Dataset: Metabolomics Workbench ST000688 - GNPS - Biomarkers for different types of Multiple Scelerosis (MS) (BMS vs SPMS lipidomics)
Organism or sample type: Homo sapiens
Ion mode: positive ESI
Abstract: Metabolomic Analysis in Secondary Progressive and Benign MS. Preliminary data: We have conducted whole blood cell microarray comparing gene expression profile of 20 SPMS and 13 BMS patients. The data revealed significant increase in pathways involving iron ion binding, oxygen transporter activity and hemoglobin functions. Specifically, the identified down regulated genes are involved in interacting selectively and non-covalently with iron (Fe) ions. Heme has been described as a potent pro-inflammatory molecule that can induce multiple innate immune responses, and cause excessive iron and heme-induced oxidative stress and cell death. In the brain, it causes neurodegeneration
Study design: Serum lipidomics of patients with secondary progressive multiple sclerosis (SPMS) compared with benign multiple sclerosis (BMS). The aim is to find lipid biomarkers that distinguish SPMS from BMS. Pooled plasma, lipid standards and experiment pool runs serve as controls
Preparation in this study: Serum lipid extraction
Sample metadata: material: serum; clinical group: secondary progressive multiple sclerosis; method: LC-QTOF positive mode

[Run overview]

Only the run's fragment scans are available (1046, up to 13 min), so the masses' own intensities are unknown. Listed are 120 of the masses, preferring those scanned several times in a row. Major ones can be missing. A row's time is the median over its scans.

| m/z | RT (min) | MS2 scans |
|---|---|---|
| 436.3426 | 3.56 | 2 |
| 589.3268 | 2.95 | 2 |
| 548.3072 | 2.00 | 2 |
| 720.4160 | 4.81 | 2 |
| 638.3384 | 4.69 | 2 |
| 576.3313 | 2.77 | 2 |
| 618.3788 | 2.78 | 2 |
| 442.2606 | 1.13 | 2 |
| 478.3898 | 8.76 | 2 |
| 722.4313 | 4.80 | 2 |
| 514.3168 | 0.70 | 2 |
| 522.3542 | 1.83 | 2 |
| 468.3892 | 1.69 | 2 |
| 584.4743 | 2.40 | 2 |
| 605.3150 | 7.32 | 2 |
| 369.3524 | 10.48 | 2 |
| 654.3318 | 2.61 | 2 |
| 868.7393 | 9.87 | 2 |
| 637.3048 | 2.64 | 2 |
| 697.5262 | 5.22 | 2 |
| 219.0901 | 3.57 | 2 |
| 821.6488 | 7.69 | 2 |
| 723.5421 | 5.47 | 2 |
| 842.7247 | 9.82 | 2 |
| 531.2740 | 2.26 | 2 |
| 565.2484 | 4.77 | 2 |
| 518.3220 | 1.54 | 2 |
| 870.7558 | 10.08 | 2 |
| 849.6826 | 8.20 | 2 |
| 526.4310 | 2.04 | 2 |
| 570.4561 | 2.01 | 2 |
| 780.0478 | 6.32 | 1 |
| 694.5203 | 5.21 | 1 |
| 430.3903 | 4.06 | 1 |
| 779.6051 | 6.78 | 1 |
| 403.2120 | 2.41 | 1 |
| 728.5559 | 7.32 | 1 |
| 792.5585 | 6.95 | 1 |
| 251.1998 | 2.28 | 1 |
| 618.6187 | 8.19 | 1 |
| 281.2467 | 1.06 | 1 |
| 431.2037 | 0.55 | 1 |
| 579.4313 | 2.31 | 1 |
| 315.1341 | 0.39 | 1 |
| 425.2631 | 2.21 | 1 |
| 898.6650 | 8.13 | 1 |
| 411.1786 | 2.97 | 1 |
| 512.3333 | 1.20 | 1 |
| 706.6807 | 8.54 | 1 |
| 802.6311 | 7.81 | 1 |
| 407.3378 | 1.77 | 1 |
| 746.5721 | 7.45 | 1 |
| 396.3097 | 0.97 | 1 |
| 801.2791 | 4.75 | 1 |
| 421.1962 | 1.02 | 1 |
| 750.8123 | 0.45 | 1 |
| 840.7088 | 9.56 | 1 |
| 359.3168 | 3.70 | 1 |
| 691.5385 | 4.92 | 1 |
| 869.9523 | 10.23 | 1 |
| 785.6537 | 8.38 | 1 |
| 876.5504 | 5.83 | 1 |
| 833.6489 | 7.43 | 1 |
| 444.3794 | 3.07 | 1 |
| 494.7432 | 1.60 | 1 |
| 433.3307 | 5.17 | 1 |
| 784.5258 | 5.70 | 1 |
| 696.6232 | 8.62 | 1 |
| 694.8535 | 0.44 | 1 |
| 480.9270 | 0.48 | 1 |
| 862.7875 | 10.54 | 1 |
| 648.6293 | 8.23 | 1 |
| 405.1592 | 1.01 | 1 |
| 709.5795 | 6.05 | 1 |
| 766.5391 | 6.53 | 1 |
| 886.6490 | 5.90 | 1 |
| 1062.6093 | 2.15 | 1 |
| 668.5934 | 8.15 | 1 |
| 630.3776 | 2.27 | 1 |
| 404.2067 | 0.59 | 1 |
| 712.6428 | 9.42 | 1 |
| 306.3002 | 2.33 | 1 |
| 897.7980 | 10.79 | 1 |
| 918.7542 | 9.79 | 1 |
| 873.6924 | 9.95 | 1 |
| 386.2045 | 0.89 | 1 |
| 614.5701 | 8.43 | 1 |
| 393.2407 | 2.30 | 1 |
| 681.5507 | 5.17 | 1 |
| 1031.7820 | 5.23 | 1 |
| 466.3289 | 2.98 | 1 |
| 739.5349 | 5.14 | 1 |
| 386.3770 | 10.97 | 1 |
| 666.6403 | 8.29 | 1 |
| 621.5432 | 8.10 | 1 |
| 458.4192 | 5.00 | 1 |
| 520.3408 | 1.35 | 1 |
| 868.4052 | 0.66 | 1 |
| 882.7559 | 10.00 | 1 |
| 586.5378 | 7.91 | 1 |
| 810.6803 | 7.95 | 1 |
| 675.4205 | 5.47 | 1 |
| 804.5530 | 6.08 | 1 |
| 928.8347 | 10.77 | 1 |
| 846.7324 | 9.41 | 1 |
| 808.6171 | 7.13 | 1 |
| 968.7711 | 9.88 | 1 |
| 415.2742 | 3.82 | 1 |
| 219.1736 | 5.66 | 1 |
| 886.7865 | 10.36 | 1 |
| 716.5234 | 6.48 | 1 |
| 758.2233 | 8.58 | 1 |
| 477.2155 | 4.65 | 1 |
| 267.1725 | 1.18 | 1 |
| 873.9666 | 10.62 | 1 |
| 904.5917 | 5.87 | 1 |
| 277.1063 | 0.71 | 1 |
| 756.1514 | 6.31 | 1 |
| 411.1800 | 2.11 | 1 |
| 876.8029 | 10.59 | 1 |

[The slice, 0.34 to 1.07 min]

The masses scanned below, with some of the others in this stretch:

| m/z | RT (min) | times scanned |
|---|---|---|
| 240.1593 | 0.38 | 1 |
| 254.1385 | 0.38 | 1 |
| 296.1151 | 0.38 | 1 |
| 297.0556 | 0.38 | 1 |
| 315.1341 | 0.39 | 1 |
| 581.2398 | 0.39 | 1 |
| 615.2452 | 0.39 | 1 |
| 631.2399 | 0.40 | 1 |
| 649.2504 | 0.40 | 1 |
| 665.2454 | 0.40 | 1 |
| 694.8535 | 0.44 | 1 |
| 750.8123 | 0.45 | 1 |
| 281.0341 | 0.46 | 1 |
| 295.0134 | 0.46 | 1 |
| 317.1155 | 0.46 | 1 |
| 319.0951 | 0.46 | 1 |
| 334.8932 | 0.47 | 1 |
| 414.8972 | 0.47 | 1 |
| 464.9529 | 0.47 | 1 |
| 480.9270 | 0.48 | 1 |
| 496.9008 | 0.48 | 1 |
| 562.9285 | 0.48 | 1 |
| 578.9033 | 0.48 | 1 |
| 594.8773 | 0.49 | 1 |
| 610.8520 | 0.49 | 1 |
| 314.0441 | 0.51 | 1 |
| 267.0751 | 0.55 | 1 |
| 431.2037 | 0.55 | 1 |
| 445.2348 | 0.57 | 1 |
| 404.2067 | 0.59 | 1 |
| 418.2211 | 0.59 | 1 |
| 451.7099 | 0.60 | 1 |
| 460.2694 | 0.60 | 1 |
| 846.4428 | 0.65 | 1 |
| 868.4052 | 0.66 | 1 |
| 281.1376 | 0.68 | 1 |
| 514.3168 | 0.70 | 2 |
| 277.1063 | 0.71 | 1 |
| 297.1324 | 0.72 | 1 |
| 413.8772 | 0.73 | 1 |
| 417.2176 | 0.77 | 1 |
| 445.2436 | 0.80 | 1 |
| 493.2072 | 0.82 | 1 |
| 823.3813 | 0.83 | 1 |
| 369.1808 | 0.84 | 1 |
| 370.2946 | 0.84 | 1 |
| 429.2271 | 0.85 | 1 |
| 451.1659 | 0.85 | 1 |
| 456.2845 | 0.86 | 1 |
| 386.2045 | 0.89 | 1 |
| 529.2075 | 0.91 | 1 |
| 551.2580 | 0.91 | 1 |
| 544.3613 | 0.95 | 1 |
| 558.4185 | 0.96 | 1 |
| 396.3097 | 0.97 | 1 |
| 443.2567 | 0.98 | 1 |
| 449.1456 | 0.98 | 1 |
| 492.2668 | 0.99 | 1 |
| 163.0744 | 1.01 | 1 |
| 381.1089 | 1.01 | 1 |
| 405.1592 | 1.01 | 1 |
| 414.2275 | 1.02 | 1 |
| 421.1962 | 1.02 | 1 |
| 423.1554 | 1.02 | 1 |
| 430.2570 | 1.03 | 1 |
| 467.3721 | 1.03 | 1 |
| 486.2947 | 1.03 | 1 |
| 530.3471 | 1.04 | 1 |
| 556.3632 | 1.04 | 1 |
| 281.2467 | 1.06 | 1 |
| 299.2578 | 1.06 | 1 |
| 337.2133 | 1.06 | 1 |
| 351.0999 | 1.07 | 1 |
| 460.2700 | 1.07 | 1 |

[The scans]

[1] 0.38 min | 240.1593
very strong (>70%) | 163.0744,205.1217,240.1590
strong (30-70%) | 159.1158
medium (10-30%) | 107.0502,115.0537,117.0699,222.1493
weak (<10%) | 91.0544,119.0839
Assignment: The ion is C13H22NO3+. (p = 1.00). Class: Phenylpropanoic acids.
Peak formulas, by exact mass:
  91.0544 C7H7+ (C6H15NO3 lost)
  107.0502 C7H7O+ (C6H15NO2 lost)
  115.0537 C9H7+
  117.0699 C9H9+
  159.1158 C12H15+
  163.0744 C10H11O2+
  205.1217 C13H17O2+ (H2O + NH3 lost)
  222.1493 C13H20NO2+ (H2O lost)
  240.1590 C13H22NO3+ precursor

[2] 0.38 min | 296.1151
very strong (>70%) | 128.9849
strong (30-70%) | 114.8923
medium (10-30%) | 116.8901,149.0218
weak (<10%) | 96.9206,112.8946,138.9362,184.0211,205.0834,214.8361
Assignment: Best ion formula, uncertain: C14H18NO6+. A better scan would help confirm this. Much of the strong signal is not assigned to this ion.

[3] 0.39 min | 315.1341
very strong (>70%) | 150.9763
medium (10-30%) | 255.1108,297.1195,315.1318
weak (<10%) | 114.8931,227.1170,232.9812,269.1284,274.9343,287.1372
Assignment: Best ion formula, uncertain: C17H19N2O4+. A better scan would help confirm this. Much of the strong signal is not assigned to this ion.

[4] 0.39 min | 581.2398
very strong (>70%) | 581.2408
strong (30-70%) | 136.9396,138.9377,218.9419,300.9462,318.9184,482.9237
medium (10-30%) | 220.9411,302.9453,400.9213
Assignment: Best ion formula, uncertain: C33H33N4O6+. A better scan would help confirm this. Much of the strong signal is not assigned to this ion.

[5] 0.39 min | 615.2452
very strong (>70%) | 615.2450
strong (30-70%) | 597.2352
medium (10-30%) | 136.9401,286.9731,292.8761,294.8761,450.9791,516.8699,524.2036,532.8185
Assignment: Best ion formula, uncertain: C33H35N4O8+.

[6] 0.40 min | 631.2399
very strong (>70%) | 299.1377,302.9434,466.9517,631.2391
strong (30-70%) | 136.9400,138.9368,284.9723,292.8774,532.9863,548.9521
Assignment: Unknown.

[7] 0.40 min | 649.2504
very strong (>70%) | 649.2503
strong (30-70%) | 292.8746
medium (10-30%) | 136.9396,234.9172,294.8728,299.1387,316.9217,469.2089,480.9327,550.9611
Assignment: The ion is C33H37N4O10+. A better scan would help confirm this.

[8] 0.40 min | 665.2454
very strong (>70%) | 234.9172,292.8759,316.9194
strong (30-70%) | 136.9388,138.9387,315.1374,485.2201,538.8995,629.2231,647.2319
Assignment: Neutral losses: H2O to 647.2319, 2 H2O to 629.2231.

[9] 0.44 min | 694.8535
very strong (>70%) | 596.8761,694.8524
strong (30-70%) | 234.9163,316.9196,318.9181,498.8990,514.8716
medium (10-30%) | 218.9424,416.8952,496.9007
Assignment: Reads as inorganic or metal-containing ion. (p = 0.80)

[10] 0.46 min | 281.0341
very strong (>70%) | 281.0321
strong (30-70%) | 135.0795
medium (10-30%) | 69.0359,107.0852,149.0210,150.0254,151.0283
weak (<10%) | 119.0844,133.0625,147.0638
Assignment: Candidate ion formulas, none certain: C10H9N4O4S+, score 0.23.

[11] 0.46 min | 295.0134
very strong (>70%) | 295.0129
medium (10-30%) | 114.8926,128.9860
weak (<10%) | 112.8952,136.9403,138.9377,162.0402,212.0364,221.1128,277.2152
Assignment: Reads as inorganic or metal-containing ion. (p = 0.80)

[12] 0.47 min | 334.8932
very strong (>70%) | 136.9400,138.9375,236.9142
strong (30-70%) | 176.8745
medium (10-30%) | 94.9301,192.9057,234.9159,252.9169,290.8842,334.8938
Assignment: Reads as inorganic or metal-containing ion. (p = 0.80)

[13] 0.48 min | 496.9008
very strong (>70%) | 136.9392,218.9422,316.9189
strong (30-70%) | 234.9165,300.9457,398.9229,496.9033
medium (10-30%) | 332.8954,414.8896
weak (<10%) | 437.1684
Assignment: Reads as inorganic or metal-containing ion. (p = 0.80)

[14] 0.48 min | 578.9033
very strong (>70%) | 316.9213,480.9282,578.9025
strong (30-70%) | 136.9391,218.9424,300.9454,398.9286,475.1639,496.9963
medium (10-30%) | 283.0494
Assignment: Reads as inorganic or metal-containing ion. (p = 0.80)

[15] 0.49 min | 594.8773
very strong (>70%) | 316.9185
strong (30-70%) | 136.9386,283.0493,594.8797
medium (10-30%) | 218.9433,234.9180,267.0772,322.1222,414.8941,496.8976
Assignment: Reads as inorganic or metal-containing ion. A better scan would help confirm this. (p = 0.78)

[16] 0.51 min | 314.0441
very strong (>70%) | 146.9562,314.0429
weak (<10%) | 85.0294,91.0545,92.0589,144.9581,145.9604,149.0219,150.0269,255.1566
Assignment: Reads as inorganic or metal-containing ion. (p = 0.80)

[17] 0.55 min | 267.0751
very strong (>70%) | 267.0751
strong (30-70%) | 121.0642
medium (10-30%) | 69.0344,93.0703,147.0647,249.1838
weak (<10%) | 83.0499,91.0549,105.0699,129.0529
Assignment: Best ion formula, uncertain: C13H12N2NaO3+. The call may need more than this one scan. (p = 0.52).
Peak formulas, by exact mass:
  69.0344 C4H5O+ (C9H7N2NaO2 lost)
  83.0499 C5H7O+ (C8H5N2NaO2 lost)
  91.0549 C7H7+ (C6H5N2NaO3 lost)
  93.0703 C7H9+ (C6H3N2NaO3 lost)
  105.0699 C8H9+ (C5H3N2NaO3 lost)
  121.0642 C8H9O+ (C5H3N2NaO2 lost)
  267.0751 C13H12N2NaO3+ precursor
Ranked candidates for C13H12N2O3 [M+Na]+:
  Indolyl-3-acryloylglycine, O=C(O)CNC(=O)C=Cc1c[nH]c2ccccc12, p=0.08
  2-[3-(1H-indol-2-yl)prop-2-enoylamino]acetic acid, O=C(O)CNC(=O)C=Cc1cc2ccccc2[nH]1, p=0.08
  not listed, p=0.84

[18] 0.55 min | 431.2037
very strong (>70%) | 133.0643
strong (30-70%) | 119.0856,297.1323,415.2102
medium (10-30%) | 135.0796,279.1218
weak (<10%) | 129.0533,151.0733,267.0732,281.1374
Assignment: C24H31O7+; most likely C24H30O7 as [M+H]+. No structure assigned. (p = 0.96).
Peak formulas, by exact mass:
  119.0856 C9H11+
  129.0533 C6H9O3+
  133.0643 C9H9O+
  135.0796 C9H11O+
  279.1218 C15H19O5+ (C9H12O2 lost)
  281.1374 C15H21O5+ (C9H10O2 lost)
  297.1323 C15H21O6+ (C9H10O lost)

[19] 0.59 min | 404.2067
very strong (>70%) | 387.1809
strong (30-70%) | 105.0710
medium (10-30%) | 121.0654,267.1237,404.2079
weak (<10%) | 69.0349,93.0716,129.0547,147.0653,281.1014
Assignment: C22H30NO6+; most likely C22H26O6 as [M+NH4]+. No structure assigned. (p = 0.99).
Peak formulas, by exact mass:
  105.0710 C8H9+
  121.0654 C8H9O+
  129.0547 C6H9O3+
  147.0653 C6H11O4+
  267.1237 C14H19O5+ (C8H11NO lost)
  387.1809 C22H27O6+ (NH3 lost)
  404.2079 C22H30NO6+ precursor
Ranked candidates for C22H26O6 [M+NH4]+:
  Cc1ccc(C2OC3COC(c4ccc(C)cc4)OC3C(C(O)CO)O2)cc1, p=0.47
  Cc1cccc(C2OC3COC(c4cccc(C)c4)OC3C(C(O)CO)O2)c1, p=0.06
  Cc1ccccc1C1OC2COC(c3ccccc3C)OC2C(C(O)CO)O1, p=0.05
  Cc1ccc(C2OCC(C3OC(c4ccc(C)cc4)OC3C(O)CO)O2)cc1, p=0.04
  not listed, p=0.38

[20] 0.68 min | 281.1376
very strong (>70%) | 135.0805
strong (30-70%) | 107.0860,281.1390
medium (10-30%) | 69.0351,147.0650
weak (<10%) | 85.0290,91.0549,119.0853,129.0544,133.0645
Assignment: The ion is C15H21O5+. (p = 0.99).
Peak formulas, by exact mass:
  85.0290 C4H5O2+ (C11H16O3 lost)
  91.0549 C7H7+ (C8H14O5 lost)
  107.0860 C8H11+ (C7H10O5 lost)
  119.0853 C9H11+ (C6H10O5 lost)
  129.0544 C6H9O3+ (C9H12O2 lost)
  133.0645 C9H9O+ (C6H12O4 lost)
  135.0805 C9H11O+ (C6H10O4 lost)
  147.0650 C6H11O4+ (C9H10O lost)
  281.1390 C15H21O5+ precursor

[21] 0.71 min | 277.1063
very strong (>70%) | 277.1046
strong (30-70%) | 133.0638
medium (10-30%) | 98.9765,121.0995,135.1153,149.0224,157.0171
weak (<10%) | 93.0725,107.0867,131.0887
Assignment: Best ion formula, uncertain: C15H17O5+.

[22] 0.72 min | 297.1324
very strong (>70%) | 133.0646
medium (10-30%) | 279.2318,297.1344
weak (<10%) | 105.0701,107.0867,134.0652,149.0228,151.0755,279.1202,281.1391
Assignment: Best ion formula, uncertain: C15H21O6+. The call may need more than this one scan. (p = 0.56).
Peak formulas, by exact mass:
  105.0701 C8H9+ (C7H12O6 lost)
  133.0646 C9H9O+ (C6H12O5 lost)
  279.1202 C15H19O5+ (H2O lost)
  297.1344 C15H21O6+ precursor

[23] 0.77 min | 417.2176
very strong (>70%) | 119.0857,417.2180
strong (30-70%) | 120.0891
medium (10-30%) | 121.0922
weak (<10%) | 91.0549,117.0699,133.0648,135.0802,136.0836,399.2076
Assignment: Candidate ion formulas, none certain: C26H29N2O3+, score 0.58. Top candidate: [M+H]+ of C26H28N2O3. Under C26H29N2O3+: assigned ions: 135.0802 C9H11O+, 119.0857 C9H11+.

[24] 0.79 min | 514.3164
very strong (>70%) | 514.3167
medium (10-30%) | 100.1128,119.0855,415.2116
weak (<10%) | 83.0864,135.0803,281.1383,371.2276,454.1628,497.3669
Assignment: Candidate ion formulas, none certain: C30H44NO6+, score 0.37. Small ions: 119.0855 C9H11+, 100.1128 C6H14N+, 83.0864 C6H11+.

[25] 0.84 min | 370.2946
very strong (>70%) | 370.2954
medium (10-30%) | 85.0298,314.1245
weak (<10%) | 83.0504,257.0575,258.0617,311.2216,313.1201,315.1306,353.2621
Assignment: [M+H]+ of CAR 14:1, C21H39NO4 (rule-based lipid annotation).
Peak formulas, by exact mass:
  83.0504 C5H7O+
  311.2216 C18H31O4+ (C3H9N lost)
  370.2954 C21H40NO4+ precursor

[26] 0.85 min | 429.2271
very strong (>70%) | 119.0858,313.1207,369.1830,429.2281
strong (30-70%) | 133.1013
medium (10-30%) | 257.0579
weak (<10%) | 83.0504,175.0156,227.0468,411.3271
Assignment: C25H33O6+; most likely C25H32O6 as [M+H]+. No structure assigned. (p = 0.72).
Peak formulas, by exact mass:
  83.0504 C5H7O+
  119.0858 C9H11+
  133.1013 C10H13+
  313.1207 C22H17O2+
  429.2281 C25H33O6+ precursor
Ranked candidates for C25H32O6 [M+H]+:
  Cc1ccc(C2OC3COC(c4ccc(C(C)C)cc4)OC3C(C(O)CO)O2)cc1C, p=0.12
  Cc1ccc(C2OCC3OC(c4ccc(C(C)C)cc4)OC(C(O)CO)C3O2)cc1C, p=0.06
  not listed, p=0.82

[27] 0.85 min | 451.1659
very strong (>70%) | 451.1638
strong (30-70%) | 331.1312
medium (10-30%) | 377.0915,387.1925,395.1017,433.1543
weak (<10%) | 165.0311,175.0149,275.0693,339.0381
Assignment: Neutral losses: H2O to 433.1543, C4H8 to 395.1017.

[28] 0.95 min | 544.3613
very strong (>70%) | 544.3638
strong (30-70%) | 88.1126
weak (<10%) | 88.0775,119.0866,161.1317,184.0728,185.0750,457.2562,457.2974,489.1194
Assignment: Candidate ion formulas, none certain: C32H50NO6+, score 0.20. Small ions: 119.0866 C9H11+, 88.1126 C5H14N+.

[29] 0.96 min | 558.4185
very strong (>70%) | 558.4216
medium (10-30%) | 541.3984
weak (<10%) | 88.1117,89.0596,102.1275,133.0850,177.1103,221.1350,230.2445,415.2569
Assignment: Best ion formula, uncertain: C27H60NO10+. (p = 0.66).
Peak formulas, by exact mass:
  89.0596 C4H9O2+
  133.0850 C6H13O3+
  415.2569 C18H39O10+ (C9H21N lost)
  541.3984 C27H57O10+ (NH3 lost)
  558.4216 C27H60NO10+ precursor

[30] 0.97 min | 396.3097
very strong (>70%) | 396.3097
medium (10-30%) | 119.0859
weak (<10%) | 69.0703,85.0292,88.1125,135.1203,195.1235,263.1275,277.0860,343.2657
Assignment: Level 3: CAR 16:2 | C23H41NO4 | [M+H]+.
Peak formulas, by exact mass:
  69.0703 C5H9+
  85.0292 C4H5O2+
  88.1125 C5H14N+
  119.0859 C9H11+
  343.2657 C23H35O2+ (2 H2O + NH3 lost)
  396.3097 C23H42NO4+ precursor

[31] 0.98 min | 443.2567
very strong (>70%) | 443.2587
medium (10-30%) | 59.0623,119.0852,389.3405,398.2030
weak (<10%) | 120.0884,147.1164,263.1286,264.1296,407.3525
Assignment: Small ions: 147.1164 C11H15+, 119.0852 C9H11+.

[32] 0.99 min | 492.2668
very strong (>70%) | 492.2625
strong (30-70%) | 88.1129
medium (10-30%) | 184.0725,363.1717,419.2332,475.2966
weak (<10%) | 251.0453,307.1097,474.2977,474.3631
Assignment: Small ions: 88.1129 C5H14N+.

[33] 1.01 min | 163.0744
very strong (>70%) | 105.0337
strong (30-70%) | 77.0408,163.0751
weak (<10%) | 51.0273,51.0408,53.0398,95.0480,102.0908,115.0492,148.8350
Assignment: Best ion formula, uncertain: C10H11O2+. May be an in-source fragment. (p = 0.83).
Peak formulas, by exact mass:
  105.0337 C7H5O+ (C3H6O lost)
  163.0751 C10H11O2+ precursor

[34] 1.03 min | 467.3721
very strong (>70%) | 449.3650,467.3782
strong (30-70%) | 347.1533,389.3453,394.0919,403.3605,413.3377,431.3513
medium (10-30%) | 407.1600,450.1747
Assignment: Neutral losses: 2 H2O to 431.3513, 3 H2O to 413.3377.

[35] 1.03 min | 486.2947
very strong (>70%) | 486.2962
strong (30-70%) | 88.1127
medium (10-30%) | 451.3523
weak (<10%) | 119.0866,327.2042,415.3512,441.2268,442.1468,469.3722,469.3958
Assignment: Candidate ion formulas, none certain: C27H40N3O5+, score 0.29. Small ions: 119.0866 C9H11+, 88.1127 C5H14N+.

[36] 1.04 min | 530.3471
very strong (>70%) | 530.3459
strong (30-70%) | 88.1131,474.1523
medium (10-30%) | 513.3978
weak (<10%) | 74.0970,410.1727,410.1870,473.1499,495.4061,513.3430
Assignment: Small ions: 88.1131 C5H14N+, 74.0970 C4H12N+.

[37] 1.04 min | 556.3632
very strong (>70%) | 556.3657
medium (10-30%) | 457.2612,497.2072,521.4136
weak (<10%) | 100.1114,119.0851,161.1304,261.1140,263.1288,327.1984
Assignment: Small ions: 100.1114 C6H14N+.

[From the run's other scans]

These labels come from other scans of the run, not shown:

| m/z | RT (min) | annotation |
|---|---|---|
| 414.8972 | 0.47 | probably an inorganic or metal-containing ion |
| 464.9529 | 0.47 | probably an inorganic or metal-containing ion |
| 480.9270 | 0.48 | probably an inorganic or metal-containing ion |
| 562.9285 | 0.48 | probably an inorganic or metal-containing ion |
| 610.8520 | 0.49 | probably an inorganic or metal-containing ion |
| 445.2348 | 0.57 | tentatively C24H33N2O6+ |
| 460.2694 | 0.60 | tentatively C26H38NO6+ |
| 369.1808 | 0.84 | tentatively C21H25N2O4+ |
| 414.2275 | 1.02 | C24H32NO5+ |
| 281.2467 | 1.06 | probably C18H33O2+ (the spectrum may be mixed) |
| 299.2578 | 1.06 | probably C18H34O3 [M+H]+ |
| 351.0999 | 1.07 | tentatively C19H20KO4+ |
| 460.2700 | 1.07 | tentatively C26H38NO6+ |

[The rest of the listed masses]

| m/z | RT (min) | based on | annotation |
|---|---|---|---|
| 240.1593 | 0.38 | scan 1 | C13H22NO3+ |
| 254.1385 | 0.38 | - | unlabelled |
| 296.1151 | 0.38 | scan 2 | tentatively C14H18NO6+ (the spectrum may be mixed) |
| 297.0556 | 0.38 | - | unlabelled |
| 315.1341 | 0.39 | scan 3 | tentatively C17H19N2O4+ (the spectrum may be mixed) |
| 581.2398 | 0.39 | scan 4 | tentatively C33H33N4O6+ (the spectrum may be mixed) |
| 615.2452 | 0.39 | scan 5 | tentatively C33H35N4O8+ |
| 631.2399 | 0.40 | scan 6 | unlabelled |
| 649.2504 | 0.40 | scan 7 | probably C33H37N4O10+ |
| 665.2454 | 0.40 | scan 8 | unlabelled |
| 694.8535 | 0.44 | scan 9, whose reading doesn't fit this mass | unlabelled |
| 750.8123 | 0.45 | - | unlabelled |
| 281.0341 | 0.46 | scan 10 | unlabelled |
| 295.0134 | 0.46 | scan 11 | probably an inorganic or metal-containing ion |
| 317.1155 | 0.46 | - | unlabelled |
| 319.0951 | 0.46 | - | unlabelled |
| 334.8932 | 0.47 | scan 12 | probably an inorganic or metal-containing ion |
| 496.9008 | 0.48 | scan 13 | probably an inorganic or metal-containing ion |
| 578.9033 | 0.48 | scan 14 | probably an inorganic or metal-containing ion |
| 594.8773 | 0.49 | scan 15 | probably an inorganic or metal-containing ion |
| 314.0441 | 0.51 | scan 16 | probably an inorganic or metal-containing ion |
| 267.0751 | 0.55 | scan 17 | tentatively C13H12N2NaO3+ |
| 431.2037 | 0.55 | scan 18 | probably C24H30O7 [M+H]+ |
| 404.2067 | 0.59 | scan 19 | probably C22H26O6 [M+NH4]+ |
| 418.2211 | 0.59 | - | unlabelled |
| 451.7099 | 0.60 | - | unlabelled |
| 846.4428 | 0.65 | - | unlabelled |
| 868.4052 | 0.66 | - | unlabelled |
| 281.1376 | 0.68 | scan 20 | C15H21O5+ |
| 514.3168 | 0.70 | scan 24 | unlabelled |
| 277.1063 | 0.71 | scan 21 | tentatively C15H17O5+ |
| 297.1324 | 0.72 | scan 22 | tentatively C15H21O6+ |
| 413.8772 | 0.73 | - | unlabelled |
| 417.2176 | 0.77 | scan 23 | unlabelled |
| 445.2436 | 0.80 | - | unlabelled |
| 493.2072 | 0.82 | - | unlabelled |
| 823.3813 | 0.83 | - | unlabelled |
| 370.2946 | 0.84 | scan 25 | CAR 14:1, C21H39NO4 [M+H]+ |
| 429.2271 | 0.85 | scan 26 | probably C25H32O6 [M+H]+ |
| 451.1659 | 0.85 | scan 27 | unlabelled |
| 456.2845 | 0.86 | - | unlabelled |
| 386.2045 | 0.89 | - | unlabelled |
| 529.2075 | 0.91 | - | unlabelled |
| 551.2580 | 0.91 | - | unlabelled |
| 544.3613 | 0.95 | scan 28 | unlabelled |
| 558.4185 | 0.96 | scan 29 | tentatively C27H60NO10+ |
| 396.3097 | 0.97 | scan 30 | CAR 16:2, C23H41NO4 [M+H]+ |
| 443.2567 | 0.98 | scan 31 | unlabelled |
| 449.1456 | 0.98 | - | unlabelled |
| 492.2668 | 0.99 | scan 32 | unlabelled |
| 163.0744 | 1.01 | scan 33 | tentatively C10H11O2+ |
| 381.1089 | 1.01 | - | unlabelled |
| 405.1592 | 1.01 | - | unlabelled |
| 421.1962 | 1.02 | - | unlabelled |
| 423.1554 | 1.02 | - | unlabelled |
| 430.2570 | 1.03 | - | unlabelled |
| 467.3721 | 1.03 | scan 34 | unlabelled |
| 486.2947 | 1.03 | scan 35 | unlabelled |
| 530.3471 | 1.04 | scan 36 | unlabelled |
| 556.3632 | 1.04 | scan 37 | unlabelled |
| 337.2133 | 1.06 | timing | probably [M+K]+ of the molecule that gives 299.2578 (C18H34O3) |

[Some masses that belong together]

- At 1.06 min, 2 masses probably come from one molecule, C18H34O3: 299.2578 [M+H]+ and 337.2133 [M+K]+.